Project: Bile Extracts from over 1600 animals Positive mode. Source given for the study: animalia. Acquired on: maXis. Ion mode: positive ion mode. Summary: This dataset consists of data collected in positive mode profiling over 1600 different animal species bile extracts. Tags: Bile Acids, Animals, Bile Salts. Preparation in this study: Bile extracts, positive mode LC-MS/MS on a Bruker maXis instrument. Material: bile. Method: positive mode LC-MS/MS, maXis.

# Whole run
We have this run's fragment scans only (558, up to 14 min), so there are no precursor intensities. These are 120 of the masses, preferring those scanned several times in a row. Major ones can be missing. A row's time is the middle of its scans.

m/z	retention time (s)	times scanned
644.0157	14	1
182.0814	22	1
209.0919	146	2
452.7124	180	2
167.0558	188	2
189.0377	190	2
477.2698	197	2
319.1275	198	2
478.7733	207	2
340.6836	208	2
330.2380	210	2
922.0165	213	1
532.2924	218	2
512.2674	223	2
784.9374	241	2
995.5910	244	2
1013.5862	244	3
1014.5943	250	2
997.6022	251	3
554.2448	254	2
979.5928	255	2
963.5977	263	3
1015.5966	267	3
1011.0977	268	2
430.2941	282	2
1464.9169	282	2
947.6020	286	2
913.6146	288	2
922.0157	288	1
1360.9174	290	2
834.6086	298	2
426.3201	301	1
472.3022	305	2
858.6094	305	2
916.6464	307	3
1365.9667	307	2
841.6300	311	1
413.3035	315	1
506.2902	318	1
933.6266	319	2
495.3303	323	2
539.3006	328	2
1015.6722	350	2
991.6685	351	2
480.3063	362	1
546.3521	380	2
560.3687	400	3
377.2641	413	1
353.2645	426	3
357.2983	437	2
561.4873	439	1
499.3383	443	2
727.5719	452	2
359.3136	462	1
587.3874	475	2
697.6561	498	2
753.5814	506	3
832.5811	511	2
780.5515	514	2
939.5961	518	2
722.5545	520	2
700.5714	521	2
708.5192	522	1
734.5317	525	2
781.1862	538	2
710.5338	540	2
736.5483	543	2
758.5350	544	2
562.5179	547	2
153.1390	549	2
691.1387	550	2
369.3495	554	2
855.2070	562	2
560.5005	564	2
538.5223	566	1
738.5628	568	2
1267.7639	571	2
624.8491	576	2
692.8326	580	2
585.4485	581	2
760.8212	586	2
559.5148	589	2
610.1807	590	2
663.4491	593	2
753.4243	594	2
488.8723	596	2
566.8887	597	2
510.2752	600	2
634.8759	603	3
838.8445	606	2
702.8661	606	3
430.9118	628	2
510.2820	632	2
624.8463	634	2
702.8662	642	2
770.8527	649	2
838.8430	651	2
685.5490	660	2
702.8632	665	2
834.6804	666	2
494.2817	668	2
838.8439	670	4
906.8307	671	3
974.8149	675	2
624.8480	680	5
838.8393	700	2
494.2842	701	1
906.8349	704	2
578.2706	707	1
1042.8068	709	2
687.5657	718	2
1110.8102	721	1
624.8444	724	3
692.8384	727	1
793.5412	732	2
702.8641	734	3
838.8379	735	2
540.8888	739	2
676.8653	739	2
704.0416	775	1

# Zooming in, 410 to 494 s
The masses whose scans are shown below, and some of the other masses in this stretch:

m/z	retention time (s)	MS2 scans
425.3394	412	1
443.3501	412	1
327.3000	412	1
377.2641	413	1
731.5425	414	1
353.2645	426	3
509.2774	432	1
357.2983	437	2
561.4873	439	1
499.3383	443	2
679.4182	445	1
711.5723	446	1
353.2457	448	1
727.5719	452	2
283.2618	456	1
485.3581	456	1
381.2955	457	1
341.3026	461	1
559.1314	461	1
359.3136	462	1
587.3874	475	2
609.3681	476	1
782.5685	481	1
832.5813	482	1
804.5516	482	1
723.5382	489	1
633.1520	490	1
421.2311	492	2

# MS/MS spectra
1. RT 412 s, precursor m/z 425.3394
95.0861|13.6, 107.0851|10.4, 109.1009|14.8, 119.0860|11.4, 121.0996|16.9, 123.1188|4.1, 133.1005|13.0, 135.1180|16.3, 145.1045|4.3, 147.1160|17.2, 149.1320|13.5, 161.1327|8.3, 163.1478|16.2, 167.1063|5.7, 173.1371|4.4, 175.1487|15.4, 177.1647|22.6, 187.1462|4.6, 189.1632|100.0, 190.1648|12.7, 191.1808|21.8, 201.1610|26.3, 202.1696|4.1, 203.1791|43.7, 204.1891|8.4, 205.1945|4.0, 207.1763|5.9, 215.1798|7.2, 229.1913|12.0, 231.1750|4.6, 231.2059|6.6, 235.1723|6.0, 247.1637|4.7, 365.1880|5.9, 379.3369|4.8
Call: The ion is C29H45O2+. Confidence 1.00. Likely class: Prenol lipids.
Annotated peaks:
- 95.0861: C7H11+
- 107.0851: C8H11+
- 109.1009: C8H13+
- 119.0860: C9H11+
- 133.1005: C10H13+
- 147.1160: C11H15+
- 149.1320: C11H17+
- 161.1327: C12H17+
- 163.1478: C12H19+
- 167.1063: C10H15O2+
- 175.1487: C13H19+
- 189.1632: C14H21+
- 203.1791: C15H23+
- 215.1798: C16H23+
- 231.1750: C16H23O+
- 379.3369: C28H43+ loss of CH2O2

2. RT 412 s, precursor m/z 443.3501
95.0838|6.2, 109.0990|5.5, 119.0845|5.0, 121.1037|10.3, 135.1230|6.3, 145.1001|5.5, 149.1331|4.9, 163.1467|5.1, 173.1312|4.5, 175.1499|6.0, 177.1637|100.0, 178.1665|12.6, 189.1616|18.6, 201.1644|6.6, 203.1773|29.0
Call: Likely formula C29H46O3 ([M+H]+, ion C29H47O3+). Confidence 0.80. Likely class: Prenol lipids. A better scan would help confirm this.
Annotated peaks:
- 119.0845: C9H11+
- 145.1001: C11H13+
- 149.1331: C11H17+
- 163.1467: C12H19+
- 173.1312: C13H17+
- 177.1637: C13H21+
- 201.1644: C15H21+

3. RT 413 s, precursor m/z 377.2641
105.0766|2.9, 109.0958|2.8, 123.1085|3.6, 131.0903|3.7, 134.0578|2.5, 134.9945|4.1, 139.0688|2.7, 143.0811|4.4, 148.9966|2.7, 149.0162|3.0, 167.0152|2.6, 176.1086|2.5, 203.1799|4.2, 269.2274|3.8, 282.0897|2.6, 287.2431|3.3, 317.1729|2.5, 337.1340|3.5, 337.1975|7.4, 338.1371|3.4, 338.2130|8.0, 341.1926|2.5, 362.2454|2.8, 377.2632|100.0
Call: The ion is C21H38NaO4+. This ion alone may not settle the call.

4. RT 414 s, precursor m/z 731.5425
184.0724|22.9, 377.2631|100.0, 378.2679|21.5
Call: The ion is C42H76NaO8+. Confidence 0.94.
Annotated peaks:
- 377.2631: C21H38NaO4+

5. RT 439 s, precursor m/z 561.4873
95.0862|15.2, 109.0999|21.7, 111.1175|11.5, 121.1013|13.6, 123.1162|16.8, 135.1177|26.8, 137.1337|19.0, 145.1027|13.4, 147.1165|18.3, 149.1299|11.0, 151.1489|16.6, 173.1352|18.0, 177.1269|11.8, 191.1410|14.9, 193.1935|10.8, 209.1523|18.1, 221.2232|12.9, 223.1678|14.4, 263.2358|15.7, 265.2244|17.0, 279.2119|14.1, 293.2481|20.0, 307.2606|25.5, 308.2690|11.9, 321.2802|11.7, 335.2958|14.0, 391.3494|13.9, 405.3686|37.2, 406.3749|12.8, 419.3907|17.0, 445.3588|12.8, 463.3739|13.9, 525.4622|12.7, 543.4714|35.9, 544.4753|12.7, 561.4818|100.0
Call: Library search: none. No formula scored well. Low-mass fragments fit 147.1165 C11H15+, 123.1162 C9H15+, 121.1013 C9H13+, 111.1175 C8H15+, 95.0862 C7H11+.

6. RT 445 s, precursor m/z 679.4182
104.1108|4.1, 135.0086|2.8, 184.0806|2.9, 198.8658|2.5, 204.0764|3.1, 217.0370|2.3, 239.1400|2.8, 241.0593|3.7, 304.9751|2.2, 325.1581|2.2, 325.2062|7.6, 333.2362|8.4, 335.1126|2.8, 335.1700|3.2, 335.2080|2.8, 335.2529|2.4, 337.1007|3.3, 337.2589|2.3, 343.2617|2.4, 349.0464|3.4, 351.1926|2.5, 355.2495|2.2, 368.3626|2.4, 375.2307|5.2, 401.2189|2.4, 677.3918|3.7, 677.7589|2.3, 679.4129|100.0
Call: Ion formula probably C39H60NaO8+. A better scan would help confirm this.

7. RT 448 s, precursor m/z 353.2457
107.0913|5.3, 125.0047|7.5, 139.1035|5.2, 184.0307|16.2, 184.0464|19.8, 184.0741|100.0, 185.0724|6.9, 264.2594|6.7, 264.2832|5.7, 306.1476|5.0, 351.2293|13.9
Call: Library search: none. Candidate ion formulas, none certain: C16H37N2O4S+, score 0.25.

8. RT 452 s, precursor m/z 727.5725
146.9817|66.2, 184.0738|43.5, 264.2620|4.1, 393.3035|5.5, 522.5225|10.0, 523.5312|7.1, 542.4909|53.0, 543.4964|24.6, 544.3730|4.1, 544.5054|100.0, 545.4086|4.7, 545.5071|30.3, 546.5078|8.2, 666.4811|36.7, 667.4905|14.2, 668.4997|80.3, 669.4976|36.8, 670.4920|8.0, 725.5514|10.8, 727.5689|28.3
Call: Likely formula C39H81N2O6P ([M+Na]+, ion C39H81N2NaO6P+). Confidence 0.90. Likely class: Sphingolipids.
Annotated peaks:
- 146.9817: C2H5NaO4P+
- 522.5225: C34H68NO2+
- 544.3730: C27H56NNaO6P+
- 545.4086: C29H58N2O5P+
- 668.4997: C36H72NNaO6P+ loss of C3H9N
- 727.5689: C39H81N2NaO6P+ precursor

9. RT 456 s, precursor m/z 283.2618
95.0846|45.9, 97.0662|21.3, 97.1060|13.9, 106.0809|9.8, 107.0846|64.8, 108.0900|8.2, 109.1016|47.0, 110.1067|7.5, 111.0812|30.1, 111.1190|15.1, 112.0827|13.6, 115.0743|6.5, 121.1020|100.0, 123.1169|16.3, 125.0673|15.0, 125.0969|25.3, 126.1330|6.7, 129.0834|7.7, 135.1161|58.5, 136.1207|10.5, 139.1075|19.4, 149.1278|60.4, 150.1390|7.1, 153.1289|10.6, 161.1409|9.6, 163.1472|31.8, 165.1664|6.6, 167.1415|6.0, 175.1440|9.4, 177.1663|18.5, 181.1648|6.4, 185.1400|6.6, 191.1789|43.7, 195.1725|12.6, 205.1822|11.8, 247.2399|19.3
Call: The ion is C18H35O2+. A better scan would help confirm this.

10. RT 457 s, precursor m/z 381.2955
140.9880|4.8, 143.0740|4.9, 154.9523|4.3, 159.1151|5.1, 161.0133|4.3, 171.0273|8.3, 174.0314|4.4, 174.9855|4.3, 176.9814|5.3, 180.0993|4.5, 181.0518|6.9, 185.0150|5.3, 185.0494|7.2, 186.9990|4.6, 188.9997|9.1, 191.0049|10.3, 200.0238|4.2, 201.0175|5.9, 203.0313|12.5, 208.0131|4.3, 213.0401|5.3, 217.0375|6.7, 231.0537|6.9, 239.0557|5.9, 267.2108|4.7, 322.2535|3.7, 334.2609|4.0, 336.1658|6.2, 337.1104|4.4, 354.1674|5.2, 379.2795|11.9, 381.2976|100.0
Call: The ion is C21H42NaO4+. This ion alone may not settle the call.

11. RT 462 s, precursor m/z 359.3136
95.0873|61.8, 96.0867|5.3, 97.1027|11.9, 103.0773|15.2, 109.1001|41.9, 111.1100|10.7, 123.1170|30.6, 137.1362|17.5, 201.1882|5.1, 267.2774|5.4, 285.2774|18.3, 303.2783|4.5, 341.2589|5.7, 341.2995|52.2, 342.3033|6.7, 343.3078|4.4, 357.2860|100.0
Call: The ion is C21H43O4+. A better scan would help confirm this. Much of the strong signal is not assigned to this ion.

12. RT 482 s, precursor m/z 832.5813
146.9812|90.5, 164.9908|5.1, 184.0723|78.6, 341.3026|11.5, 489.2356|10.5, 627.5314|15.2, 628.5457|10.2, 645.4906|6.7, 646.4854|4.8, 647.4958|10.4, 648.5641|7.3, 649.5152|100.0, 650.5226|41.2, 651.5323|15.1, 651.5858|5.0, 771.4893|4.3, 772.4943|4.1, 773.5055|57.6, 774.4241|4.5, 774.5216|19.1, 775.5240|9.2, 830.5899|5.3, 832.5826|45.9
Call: Ion formula probably C46H84NNaO8P+. Confidence 0.61. Likely class: Glycerophospholipids.
Annotated peaks:
- 146.9812: C2H5NaO4P+
- 341.3026: C21H41O3+
- 489.2356: C25H39NaO6P+
- 773.5055: C43H75NaO8P+ loss of C3H9N
- 832.5826: C46H84NNaO8P+ precursor

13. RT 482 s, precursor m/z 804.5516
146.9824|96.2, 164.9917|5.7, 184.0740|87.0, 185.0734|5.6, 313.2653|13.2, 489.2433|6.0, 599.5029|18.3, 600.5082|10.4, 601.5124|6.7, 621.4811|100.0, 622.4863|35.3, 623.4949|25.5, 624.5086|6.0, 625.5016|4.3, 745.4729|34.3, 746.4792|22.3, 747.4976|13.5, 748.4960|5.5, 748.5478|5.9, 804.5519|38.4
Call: Tentatively the lipid PC 36:4 (C44H80NO8P, [M+Na]+). Confidence 0.59.
Annotated peaks:
- 146.9824: C2H5NaO4P+
- 164.9917: C2H7NaO5P+
- 745.4729: C41H71NaO8P+ loss of C3H9N
- 746.4792: C41H72NaO8P+•
- 804.5519: C44H80NNaO8P+ precursor

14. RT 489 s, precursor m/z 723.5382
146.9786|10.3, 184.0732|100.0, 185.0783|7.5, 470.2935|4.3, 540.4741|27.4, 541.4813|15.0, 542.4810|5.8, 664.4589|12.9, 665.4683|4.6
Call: The ion is C39H77N2NaO6P+. Confidence 0.94. Likely class: Sphingolipids. A better scan would help confirm this.

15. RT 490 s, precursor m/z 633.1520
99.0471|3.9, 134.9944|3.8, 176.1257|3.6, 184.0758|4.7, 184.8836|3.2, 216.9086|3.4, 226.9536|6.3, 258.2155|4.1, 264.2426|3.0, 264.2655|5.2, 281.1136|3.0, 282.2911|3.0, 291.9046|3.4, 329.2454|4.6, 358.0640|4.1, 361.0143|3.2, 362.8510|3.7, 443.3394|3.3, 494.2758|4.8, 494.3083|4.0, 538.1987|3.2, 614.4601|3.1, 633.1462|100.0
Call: Reads as siloxane background ion. A better scan would help confirm this. Confidence 0.72.

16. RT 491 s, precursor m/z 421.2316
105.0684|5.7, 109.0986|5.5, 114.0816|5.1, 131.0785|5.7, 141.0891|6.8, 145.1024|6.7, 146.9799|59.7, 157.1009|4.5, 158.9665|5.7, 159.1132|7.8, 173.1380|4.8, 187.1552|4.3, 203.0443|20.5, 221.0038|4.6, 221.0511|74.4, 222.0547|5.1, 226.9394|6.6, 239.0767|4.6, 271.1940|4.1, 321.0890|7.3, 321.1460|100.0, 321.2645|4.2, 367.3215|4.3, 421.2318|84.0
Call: The ion is C18H39NaO7P+. A better scan would help confirm this.

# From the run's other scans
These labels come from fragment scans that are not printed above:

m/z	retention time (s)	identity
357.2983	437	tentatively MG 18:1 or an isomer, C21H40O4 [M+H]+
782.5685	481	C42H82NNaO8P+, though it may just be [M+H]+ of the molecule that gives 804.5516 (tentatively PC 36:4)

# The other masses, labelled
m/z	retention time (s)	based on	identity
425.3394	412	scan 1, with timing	probably [M+H-H2O]+ of the molecule that gives 443.3501 (C29H46O3)
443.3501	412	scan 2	probably C29H46O3 [M+H]+
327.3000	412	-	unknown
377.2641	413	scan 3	probably C21H38NaO4+
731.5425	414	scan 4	C42H76NaO8+
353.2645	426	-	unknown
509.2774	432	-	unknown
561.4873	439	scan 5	unknown
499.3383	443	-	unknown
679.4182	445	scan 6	tentatively C39H60NaO8+
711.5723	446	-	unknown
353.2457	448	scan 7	unknown
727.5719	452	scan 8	probably C39H81N2O6P [M+Na]+
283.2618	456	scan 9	probably C18H35O2+
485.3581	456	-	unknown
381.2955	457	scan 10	probably C21H42NaO4+
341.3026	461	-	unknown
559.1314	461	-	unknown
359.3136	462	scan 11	probably C21H43O4+ (the spectrum may be mixed)
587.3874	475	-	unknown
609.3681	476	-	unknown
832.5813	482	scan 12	tentatively C46H84NNaO8P+
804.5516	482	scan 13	tentatively PC 36:4, C44H80NO8P [M+Na]+
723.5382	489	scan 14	probably C39H77N2NaO6P+
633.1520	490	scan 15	probably a siloxane background ion
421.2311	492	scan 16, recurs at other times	probably C18H39NaO7P+ (perhaps background, or a peak's tail)

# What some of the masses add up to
- At 412 s, 2 masses probably come from one molecule, C29H46O3: 443.3501 [M+H]+ and 425.3394 [M+H-H2O]+.